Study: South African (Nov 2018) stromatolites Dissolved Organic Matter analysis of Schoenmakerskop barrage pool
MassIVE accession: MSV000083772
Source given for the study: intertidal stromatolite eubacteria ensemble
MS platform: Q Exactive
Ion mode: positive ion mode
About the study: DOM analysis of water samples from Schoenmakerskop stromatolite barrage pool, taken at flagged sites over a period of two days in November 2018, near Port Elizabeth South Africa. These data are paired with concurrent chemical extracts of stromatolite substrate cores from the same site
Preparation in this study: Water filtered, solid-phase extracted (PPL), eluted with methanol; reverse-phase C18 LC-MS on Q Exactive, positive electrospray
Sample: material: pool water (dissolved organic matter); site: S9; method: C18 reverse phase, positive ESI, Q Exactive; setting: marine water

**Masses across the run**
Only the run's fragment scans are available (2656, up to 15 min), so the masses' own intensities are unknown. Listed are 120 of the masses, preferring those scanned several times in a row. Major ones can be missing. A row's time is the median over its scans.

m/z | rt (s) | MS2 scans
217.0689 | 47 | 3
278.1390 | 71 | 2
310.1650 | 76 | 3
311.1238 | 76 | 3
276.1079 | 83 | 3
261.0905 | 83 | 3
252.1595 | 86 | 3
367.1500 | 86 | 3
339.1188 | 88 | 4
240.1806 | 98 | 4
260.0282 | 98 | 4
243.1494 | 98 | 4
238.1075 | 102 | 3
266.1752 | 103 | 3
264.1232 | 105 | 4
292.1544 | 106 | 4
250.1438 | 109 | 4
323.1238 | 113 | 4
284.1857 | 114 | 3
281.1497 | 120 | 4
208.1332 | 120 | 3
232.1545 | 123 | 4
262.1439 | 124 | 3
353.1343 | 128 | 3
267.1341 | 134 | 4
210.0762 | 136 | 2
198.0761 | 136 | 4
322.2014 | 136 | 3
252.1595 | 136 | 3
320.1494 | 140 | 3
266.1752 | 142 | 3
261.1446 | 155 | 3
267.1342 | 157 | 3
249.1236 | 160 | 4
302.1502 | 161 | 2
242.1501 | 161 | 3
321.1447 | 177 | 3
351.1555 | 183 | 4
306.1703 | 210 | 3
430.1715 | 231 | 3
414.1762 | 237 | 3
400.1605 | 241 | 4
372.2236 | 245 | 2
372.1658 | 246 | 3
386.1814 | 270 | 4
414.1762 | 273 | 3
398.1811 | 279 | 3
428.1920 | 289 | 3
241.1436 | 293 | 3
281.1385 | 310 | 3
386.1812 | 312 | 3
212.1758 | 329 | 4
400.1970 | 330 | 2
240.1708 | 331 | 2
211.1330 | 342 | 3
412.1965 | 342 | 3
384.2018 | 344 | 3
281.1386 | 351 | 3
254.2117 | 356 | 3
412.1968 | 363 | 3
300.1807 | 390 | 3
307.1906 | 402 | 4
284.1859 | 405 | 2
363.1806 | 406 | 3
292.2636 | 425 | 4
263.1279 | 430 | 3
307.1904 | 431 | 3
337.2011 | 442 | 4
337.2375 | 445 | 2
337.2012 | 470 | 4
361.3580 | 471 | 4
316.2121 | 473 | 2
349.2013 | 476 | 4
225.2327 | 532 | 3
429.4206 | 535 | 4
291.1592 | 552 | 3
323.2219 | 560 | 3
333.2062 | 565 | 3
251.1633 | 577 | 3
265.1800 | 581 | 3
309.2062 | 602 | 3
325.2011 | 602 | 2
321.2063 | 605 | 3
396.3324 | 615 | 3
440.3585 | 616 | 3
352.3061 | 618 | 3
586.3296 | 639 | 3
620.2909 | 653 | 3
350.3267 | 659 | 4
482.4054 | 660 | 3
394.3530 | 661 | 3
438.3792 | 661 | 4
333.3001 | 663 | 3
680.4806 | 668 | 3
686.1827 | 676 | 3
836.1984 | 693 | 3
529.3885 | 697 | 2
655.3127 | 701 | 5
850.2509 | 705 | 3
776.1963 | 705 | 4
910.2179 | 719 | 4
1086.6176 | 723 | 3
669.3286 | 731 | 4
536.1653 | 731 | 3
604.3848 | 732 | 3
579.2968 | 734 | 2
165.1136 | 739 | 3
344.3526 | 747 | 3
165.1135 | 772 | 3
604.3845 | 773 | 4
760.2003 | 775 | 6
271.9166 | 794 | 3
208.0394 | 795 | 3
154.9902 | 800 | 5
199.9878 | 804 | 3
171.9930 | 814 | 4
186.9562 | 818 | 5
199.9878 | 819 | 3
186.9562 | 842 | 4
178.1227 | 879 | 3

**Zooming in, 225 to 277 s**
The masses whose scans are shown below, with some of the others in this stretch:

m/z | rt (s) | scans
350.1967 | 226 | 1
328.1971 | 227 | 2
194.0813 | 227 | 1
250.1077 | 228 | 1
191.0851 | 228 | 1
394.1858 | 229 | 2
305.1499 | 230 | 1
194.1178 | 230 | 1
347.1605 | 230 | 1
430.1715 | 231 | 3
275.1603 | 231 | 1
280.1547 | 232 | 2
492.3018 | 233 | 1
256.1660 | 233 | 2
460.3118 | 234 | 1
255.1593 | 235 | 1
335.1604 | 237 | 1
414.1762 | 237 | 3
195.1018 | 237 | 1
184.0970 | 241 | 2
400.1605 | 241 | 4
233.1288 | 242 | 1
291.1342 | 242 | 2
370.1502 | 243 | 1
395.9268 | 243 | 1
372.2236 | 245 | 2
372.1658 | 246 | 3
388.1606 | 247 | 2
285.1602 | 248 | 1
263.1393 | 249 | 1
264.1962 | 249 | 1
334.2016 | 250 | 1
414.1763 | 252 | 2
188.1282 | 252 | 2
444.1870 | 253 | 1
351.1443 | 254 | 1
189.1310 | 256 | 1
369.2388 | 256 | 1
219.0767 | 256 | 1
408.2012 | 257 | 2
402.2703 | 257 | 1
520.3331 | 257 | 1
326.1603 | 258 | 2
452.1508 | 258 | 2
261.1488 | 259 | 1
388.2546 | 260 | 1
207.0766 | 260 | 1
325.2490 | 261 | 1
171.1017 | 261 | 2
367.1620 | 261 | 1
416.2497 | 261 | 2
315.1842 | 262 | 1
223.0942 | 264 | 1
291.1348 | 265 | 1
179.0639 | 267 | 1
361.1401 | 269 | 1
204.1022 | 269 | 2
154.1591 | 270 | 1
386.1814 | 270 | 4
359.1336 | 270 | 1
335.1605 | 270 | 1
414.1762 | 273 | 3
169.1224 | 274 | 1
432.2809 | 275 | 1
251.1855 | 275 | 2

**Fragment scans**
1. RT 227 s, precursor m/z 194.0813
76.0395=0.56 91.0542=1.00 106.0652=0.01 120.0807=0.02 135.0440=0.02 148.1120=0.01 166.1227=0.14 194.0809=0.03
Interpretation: Phenylacetylglycine, O=C(O)CNC(=O)Cc1ccccc1; C10H11NO3, [M+H]+. No standard was run. (p = 0.92).
Chance of each structure for C10H11NO3 [M+H]+: Phenylacetylglycine, O=C(O)CNC(=O)Cc1ccccc1: 0.92; not listed: 0.08
Assigned peaks: 194.0809 = C10H12NO3+ precursor; 91.0542 = C7H7+ benzyl/tropylium; 76.0395 = C2H6NO2+

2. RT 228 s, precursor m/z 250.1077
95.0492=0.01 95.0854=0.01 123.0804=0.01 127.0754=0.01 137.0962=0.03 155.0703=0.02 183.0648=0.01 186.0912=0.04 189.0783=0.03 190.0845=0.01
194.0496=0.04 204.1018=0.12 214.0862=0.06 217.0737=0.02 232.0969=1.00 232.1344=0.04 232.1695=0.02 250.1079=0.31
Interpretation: Composition C13H16NO4+; not identified further. (p = 1.00).
Assigned peaks: 250.1079 = C13H16NO4+ precursor; 232.0969 = C13H14NO3+ (H2O lost); 214.0862 = C13H12NO2+ (2 H2O lost); 204.1018 = C12H14NO2+ (CH2O2 lost); 186.0912 = C12H12NO+ (CH2O2 + H2O lost)

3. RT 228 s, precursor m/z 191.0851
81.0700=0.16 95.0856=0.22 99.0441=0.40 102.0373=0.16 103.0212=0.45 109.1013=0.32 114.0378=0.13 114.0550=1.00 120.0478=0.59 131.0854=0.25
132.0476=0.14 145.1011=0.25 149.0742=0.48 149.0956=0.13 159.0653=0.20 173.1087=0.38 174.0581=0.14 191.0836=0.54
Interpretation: Tentative composition C7H15N2O2S+. This spectrum alone may not be enough to confirm it. (p = 0.84).
Chance of each structure for C7H14N2O2S [M+H]+: S-[2-(3-aminopropanoylamino)ethyl] ethanethioate, CC(=O)SCCNC(=O)CCN: 0.27; CC(=O)NCCC(=O)SCCN (in silico): 0.03; not listed: 0.70
Assigned peaks: 191.0836 = C7H15N2O2S+ precursor; 174.0581 = C7H12NO2S+ (NH3 lost); 149.0742 = C5H13N2OS+ (C2H2O lost); 132.0476 = C5H10NOS+ (C2H5NO lost); 120.0478 = C4H10NOS+ (C3H5NO lost); 114.0550 = C5H8NO2+ (C2H7NS lost); 114.0378 = C5H8NS+ (C2H7NO2 lost); 103.0212 = C4H7OS+ (C3H8N2O lost); 102.0373 = C4H8NS+ (C3H7NO2 lost); 99.0441 = C5H7O2+ (C2H8N2S lost); 95.0856 = C7H11+ (H4N2O2S lost); 81.0700 = C6H9+

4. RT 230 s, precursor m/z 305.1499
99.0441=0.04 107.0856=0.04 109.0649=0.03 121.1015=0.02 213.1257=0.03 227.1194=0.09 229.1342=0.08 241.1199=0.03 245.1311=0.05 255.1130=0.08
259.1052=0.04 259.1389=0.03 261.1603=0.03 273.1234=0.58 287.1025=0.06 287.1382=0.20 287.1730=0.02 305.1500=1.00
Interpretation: Ion C16H21N2O4+, likely [M+H]+ of C16H20N2O4; structure open. (p = 0.88).
Assigned peaks: 305.1500 = C16H21N2O4+ precursor; 287.1382 = C16H19N2O3+ (H2O lost); 273.1234 = C15H17N2O3+ (CH4O lost); 261.1603 = C15H21N2O2+ (CO2 lost); 255.1130 = C15H15N2O2+; 229.1342 = C14H17N2O+ (C2H4O3 lost); 121.1015 = C9H13+; 109.0649 = C7H9O+; 107.0856 = C8H11+; 99.0441 = C5H7O2+

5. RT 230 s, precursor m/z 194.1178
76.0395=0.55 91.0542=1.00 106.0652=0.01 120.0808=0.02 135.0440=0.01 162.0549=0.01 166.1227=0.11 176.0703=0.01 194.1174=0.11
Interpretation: Ion C11H16NO2+, likely [M+H]+ of C11H15NO2; structure open. (p = 0.98).
Chance of each structure for C11H15NO2 [M+H]+: 2-(1-phenylpropan-2-ylamino)acetic acid, CC(Cc1ccccc1)NCC(=O)O: 0.29; not listed: 0.71
Assigned peaks: 194.1174 = C11H16NO2+ precursor; 166.1227 = C10H16NO+ (CO lost); 91.0542 = C7H7+; 76.0395 = C2H6NO2+

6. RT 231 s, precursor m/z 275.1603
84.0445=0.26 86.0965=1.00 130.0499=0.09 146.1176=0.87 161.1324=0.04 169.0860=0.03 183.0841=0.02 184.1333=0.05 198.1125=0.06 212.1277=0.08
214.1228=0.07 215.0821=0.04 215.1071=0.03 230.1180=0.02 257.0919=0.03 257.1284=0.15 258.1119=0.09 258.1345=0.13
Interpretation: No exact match. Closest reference: gamma-Glutamylleucine, CC(C)CC(NC(=O)CCC(N)C(=O)O)C(=O)O ([M+H]+ 261.1445), shifted by +14.0157 (+CH2). Formula C12H22N2O5, [M+H]+. Suggests one more CH2 (methylated form or homolog). The link is tentative.
Assigned peaks: 258.1345 = C12H20NO5+ (NH3 lost); 212.1277 = C11H18NO3+ (CH5NO2 lost); 198.1125 = C10H16NO3+ (C2H7NO2 lost); 184.1333 = C10H18NO2+ (C2H5NO3 lost); 169.0860 = C9H13O3+; 146.1176 = C7H16NO2+; 130.0499 = C5H8NO3+; 86.0965 = C5H12N+; 84.0445 = C4H6NO+

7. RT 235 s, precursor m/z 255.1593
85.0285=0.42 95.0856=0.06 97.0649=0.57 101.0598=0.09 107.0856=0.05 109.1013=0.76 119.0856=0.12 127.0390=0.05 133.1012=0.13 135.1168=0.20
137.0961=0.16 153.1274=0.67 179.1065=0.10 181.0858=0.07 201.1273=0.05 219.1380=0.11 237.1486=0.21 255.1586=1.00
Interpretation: Composition C14H23O4+; not identified further. (p = 0.99).
Assigned peaks: 255.1586 = C14H23O4+ precursor; 237.1486 = C14H21O3+ (H2O lost); 219.1380 = C14H19O2+ (2 H2O lost); 201.1273 = C14H17O+ (3 H2O lost); 181.0858 = C10H13O3+ (C4H10O lost); 179.1065 = C11H15O2+ (C3H8O2 lost); 153.1274 = C10H17O+; 137.0961 = C9H13O+; 135.1168 = C10H15+; 133.1012 = C10H13+; 127.0390 = C6H7O3+; 119.0856 = C9H11+; 109.1013 = C8H13+; 107.0856 = C8H11+; 101.0598 = C5H9O2+; 97.0649 = C6H9O+; 95.0856 = C7H11+; 85.0285 = C4H5O2+

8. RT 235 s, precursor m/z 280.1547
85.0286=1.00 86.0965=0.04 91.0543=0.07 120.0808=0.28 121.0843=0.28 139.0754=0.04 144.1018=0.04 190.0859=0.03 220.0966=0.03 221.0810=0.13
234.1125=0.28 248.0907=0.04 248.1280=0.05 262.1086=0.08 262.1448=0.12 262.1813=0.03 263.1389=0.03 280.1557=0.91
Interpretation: Composition C15H22NO4+; not identified further. (p = 1.00).
Assigned peaks: 280.1557 = C15H22NO4+ precursor; 248.1280 = C14H18NO3+ (CH4O lost); 234.1125 = C13H16NO3+ (C2H6O lost); 221.0810 = C12H13O4+ (C3H9N lost); 144.1018 = C7H14NO2+; 120.0808 = C8H10N+; 91.0543 = C7H7+; 85.0286 = C4H5O2+

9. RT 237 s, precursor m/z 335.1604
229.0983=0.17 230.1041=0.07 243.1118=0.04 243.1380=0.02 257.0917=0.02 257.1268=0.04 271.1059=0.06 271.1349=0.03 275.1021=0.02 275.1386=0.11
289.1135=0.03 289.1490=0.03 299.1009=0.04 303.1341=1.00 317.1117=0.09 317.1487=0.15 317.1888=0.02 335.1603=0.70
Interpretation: Tentative composition C17H23N2O5+. (p = 0.52).
Assigned peaks: 335.1603 = C17H23N2O5+ precursor; 317.1487 = C17H21N2O4+ (H2O lost); 303.1341 = C16H19N2O4+ (CH4O lost); 275.1386 = C15H19N2O3+ (C2H4O2 lost)

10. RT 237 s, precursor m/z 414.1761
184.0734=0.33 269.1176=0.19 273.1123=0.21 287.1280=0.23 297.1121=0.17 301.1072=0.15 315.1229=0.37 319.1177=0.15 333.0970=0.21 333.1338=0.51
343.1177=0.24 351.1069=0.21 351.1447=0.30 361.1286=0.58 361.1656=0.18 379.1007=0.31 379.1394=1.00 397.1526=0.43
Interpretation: The ion is best explained as C19H28NO9+.
Assigned peaks: 379.1394 = C19H23O8+ (H2O + NH3 lost); 361.1286 = C19H21O7+ (2 H2O + NH3 lost); 351.1447 = C18H23O7+ (CH5NO2 lost); 351.1069 = C17H19O8+; 343.1177 = C19H19O6+; 333.1338 = C18H21O6+; 333.0970 = C17H17O7+; 319.1177 = C17H19O6+; 315.1229 = C18H19O5+; 301.1072 = C17H17O5+; 297.1121 = C18H17O4+; 287.1280 = C17H19O4+; 273.1123 = C16H17O4+; 269.1176 = C17H17O3+

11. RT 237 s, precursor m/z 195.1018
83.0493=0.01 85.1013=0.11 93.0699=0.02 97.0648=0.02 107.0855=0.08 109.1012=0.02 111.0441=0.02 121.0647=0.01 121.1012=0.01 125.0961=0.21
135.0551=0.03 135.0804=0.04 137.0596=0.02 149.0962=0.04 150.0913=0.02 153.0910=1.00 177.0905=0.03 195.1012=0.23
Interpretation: Composition C11H15O3+; not identified further. (p = 1.00).
Assigned peaks: 195.1012 = C11H15O3+ precursor; 153.0910 = C9H13O2+ (C2H2O lost); 149.0962 = C10H13O+ (CH2O2 lost); 125.0961 = C8H13O+ (C3H2O2 lost); 107.0855 = C8H11+ (C3H4O3 lost)

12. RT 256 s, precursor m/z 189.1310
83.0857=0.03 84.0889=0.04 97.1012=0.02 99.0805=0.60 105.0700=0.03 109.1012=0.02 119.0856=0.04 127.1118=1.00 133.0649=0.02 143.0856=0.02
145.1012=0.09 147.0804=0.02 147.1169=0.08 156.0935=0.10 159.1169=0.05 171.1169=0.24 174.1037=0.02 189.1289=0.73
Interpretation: Formula candidates: C10H21OS+ 0.75. The first would be C10H20OS as [M+H]+. Assuming C10H21OS+: peaks explained: 127.1118 C8H15O+, 99.0805 C6H11O+.

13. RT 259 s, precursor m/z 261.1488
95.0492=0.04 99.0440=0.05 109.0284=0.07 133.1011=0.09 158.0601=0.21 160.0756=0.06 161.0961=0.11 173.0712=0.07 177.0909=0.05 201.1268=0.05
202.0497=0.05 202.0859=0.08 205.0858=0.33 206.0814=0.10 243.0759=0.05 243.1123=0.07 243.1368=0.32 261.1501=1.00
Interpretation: Mass differences fit C4H8 to 205.0858, C2H4O2 to 201.1268. By mass alone: 133.1011 C10H13+, 109.0284 C6H5O2+, 99.0440 C5H7O2+, 95.0492 C6H7O+.

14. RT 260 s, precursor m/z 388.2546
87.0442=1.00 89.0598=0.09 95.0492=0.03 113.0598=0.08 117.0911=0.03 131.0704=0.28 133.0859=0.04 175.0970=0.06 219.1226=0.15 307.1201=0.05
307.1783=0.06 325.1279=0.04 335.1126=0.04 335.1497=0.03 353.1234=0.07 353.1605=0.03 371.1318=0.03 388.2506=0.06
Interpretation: [M+NH4]+ of C16H34O9; best candidate, uncertain: Octaethylene glycol, OCCOCCOCCOCCOCCOCCOCCOCCO. (p = 0.56).
Chance of each structure for C16H34O9 [M+NH4]+: Octaethylene glycol, OCCOCCOCCOCCOCCOCCOCCOCCO: 0.56; not listed: 0.44
Assigned peaks: 388.2506 = C16H38NO9+ precursor; 175.0970 = C8H15O4+; 133.0859 = C6H13O3+; 131.0704 = C6H11O3+; 113.0598 = C6H9O2+; 89.0598 = C4H9O2+; 87.0442 = C4H7O2+

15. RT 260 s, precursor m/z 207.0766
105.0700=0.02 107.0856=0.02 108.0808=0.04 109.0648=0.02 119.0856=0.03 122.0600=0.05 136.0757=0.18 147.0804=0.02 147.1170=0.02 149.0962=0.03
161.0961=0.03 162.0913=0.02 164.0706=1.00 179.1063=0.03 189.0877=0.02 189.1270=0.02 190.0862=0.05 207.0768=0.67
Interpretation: Tentative composition C10H11N2O3+. A better scan would help confirm this. (p = 0.85).
Assigned peaks: 207.0768 = C10H11N2O3+ precursor; 164.0706 = C9H10NO2+ (HNCO lost); 136.0757 = C8H10NO+ (C2HNO2 lost); 122.0600 = C7H8NO+ (C3H3NO2 lost); 108.0808 = C7H10N+ (C3HNO3 lost)

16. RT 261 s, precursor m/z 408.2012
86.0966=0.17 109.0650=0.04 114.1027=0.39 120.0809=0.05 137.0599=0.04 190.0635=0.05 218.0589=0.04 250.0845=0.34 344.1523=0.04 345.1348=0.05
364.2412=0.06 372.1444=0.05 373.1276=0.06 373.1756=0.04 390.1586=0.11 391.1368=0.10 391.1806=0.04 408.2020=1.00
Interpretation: By mass alone: 137.0599 C8H9O2+, 120.0809 C8H10N+, 114.1027 C5H12N3+, 109.0650 C7H9O+, 86.0966 C5H12N+. Commonly read as 86.0966 (leucine or isoleucine immonium), though other structures fit.

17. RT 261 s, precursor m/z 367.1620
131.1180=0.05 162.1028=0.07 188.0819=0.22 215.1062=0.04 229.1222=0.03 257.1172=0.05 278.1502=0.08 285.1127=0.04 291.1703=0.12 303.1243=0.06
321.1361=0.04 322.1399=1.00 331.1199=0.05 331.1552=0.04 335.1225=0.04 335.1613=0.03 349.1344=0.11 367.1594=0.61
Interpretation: Tentative composition C16H23N4O6+. A better scan would help confirm this. (p = 0.74).
Assigned peaks: 367.1594 = C16H23N4O6+ precursor; 322.1399 = C15H20N3O5+ (CH3NO lost); 278.1502 = C14H20N3O3+ (C2H3NO3 lost); 188.0819 = C10H10N3O+; 162.1028 = C9H12N3+; 131.1180 = C6H15N2O+

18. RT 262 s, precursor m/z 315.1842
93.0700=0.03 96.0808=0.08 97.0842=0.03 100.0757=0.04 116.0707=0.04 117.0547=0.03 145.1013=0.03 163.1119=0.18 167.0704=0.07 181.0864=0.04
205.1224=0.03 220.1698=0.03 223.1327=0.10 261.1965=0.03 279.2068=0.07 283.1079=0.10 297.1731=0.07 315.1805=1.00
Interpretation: Mass differences fit H2O to 297.1731, HCl to 279.2068. By mass alone: 163.1119 C11H15O+, 145.1013 C11H13+, 116.0707 C5H10NO2+, 100.0757 C5H10NO+, 96.0808 C6H10N+, 93.0700 C7H9+.

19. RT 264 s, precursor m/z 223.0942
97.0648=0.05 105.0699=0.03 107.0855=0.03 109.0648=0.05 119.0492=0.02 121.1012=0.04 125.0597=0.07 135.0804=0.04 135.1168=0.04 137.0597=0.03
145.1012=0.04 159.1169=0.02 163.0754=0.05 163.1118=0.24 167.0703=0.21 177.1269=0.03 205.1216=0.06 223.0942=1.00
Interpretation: Ion C10H16NaO4+, likely [M+Na]+ of C10H16O4; structure open. (p = 0.76).
Assigned peaks: 223.0942 = C10H16NaO4+ precursor; 167.0703 = C9H11O3+; 163.0754 = C10H11O2+; 137.0597 = C8H9O2+; 135.0804 = C9H11O+; 125.0597 = C7H9O2+ (C3H7NaO2 lost); 121.1012 = C9H13+; 119.0492 = C8H7O+; 109.0648 = C7H9O+; 107.0855 = C8H11+; 105.0699 = C8H9+; 97.0648 = C6H9O+

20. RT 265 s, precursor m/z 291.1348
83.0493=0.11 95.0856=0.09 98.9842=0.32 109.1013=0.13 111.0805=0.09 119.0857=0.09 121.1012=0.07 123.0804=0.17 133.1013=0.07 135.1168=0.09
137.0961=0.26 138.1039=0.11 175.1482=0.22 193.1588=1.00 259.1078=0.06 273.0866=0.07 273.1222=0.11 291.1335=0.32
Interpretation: Tentative composition C15H19N2O4+.

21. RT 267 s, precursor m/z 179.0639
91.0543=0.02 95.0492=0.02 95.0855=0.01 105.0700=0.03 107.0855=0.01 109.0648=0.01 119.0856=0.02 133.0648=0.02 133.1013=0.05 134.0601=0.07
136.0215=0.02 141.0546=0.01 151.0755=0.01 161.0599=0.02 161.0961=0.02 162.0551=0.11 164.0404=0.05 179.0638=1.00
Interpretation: Tentative composition C9H11N2S+. This spectrum alone may not be enough to confirm it.

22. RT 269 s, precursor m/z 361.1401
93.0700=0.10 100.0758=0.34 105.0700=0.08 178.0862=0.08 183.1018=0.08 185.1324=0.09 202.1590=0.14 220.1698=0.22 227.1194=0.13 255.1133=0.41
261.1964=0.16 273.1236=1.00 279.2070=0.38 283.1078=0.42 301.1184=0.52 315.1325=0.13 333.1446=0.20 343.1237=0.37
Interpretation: Mass differences fit CO to 333.1446, C2H4O2 to 301.1184. Formula candidates: C18H21N2O6+ 0.66. The first would be C18H20N2O6 as [M+H]+. Assuming C18H21N2O6+: fragment formulas: 333.1446 C17H21N2O5+, 301.1184 C16H17N2O4+, 283.1078 C16H15N2O3+, 273.1236 C15H17N2O3+, 255.1133 C15H15N2O2+, 185.1324 C14H17+, 183.1018 C10H15O3+, 178.0862 C10H12NO2+, 105.0700 C8H9+, 100.0758 C5H10NO+, 93.0700 C7H9+.

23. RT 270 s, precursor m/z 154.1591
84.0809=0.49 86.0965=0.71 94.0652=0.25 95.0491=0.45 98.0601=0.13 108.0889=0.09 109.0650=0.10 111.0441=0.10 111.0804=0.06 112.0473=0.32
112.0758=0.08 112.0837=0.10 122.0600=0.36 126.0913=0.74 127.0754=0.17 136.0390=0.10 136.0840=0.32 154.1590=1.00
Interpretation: Composition C10H20N+; not identified further.

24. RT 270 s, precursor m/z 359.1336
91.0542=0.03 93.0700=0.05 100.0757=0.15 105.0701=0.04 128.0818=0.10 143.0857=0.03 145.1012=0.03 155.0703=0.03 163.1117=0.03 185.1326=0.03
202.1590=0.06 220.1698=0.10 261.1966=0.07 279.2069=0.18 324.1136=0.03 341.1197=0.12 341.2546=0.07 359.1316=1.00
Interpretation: By mass alone: 163.1117 C11H15O+, 155.0703 C8H11O3+, 145.1012 C11H13+, 143.0857 C11H11+, 128.0818 C5H10N3O+, 105.0701 C8H9+, 100.0757 C5H10NO+, 93.0700 C7H9+, 91.0542 C7H7+. Commonly read as 91.0542 (benzyl or tropylium), though other structures fit.

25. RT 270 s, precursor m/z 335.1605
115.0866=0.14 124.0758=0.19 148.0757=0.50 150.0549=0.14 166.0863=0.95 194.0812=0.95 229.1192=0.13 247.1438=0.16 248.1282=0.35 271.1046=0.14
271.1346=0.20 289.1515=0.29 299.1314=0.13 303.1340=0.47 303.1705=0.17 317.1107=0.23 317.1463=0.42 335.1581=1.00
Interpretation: Tentative composition C17H23N2O5+. (p = 0.83).
Assigned peaks: 335.1581 = C17H23N2O5+ precursor; 303.1340 = C16H19N2O4+ (CH4O lost); 248.1282 = C14H18NO3+ (C3H5NO2 lost); 247.1438 = C14H19N2O2+ (C3H4O3 lost); 229.1192 = C10H17N2O4+; 194.0812 = C10H12NO3+; 166.0863 = C9H12NO2+; 150.0549 = C8H8NO2+; 148.0757 = C9H10NO+; 124.0758 = C7H10NO+; 115.0866 = C5H11N2O+

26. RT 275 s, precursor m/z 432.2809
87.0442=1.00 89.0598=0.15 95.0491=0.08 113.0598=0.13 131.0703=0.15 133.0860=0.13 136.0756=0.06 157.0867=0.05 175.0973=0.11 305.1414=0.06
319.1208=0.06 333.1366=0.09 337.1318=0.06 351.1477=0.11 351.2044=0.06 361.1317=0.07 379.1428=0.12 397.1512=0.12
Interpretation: Likely Nonaethylene glycol, OCCOCCOCCOCCOCCOCCOCCOCCOCCO or a close isomer (C18H38O10, [M+NH4]+). (p = 0.85).
Chance of each structure for C18H38O10 [M+NH4]+: Nonaethylene glycol, OCCOCCOCCOCCOCCOCCOCCOCCOCCO: 0.37; not listed: 0.63
Assigned peaks: 175.0973 = C8H15O4+; 157.0867 = C8H13O3+; 133.0860 = C6H13O3+; 131.0703 = C6H11O3+; 113.0598 = C6H9O2+; 95.0491 = C6H7O+; 89.0598 = C4H9O2+; 87.0442 = C4H7O2+

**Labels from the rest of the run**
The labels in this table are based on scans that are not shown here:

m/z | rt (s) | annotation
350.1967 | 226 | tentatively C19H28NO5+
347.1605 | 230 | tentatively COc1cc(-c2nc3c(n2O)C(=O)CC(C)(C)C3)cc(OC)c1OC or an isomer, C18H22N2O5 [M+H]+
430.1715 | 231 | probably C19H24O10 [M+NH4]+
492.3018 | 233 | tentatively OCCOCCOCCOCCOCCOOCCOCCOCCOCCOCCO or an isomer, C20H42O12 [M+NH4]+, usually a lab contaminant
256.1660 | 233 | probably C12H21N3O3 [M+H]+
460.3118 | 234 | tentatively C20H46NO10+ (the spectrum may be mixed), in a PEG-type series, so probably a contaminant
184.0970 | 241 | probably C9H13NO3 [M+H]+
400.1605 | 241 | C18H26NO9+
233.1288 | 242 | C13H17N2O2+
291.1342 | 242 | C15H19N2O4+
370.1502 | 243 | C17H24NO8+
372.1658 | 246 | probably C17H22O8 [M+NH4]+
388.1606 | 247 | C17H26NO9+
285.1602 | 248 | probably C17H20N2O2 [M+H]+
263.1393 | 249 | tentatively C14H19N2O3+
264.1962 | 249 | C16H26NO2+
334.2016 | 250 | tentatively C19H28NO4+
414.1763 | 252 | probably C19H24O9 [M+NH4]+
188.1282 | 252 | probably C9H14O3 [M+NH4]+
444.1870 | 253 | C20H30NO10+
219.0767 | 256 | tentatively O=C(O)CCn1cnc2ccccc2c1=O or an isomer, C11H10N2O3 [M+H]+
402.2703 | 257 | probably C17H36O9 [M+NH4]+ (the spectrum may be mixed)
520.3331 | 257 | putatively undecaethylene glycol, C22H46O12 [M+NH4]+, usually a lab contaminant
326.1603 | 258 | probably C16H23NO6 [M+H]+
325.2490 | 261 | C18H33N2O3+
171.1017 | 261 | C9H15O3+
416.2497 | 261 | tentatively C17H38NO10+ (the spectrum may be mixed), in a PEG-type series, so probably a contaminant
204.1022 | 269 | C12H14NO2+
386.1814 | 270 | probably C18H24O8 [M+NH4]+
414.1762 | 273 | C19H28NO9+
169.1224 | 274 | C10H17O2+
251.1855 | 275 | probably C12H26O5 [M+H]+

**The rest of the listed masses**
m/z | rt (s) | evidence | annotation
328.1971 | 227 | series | likely a PEG-type polymer or detergent, one of a series with steps of C2H4O
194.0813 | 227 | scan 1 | Phenylacetylglycine, C10H11NO3 [M+H]+
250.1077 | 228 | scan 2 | C13H16NO4+
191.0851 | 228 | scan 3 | tentatively C7H15N2O2S+
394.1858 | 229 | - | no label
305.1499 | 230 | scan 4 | probably C16H20N2O4 [M+H]+
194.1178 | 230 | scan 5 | probably C11H15NO2 [M+H]+
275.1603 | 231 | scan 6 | probably C12H22N2O5 [M+H]+
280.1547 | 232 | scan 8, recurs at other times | C15H22NO4+ (perhaps background, or a peak's tail)
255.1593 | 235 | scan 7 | C14H23O4+
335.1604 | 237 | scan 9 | tentatively C17H23N2O5+
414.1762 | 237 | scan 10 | C19H28NO9+
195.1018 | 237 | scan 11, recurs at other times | C11H15O3+ (perhaps background, or a peak's tail)
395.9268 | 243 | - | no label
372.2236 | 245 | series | likely a PEG-type polymer or detergent, one of a series with steps of C2H4O
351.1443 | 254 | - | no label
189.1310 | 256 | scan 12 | no label
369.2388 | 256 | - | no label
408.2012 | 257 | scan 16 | no label
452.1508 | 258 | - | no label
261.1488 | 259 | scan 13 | no label
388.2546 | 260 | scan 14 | tentatively Octaethylene glycol, C16H34O9 [M+NH4]+, usually a lab contaminant
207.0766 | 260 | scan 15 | tentatively C10H11N2O3+
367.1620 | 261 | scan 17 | tentatively C16H23N4O6+
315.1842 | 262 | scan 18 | no label
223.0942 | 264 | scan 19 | probably C10H16O4 [M+Na]+
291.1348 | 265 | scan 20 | tentatively C15H19N2O4+
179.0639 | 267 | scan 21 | tentatively C9H11N2S+
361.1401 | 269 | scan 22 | no label
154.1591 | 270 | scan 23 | probably C10H20N+
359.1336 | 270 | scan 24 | no label
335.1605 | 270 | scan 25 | tentatively C17H23N2O5+
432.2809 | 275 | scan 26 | likely Nonaethylene glycol or an isomer, C18H38O10 [M+NH4]+, usually a lab contaminant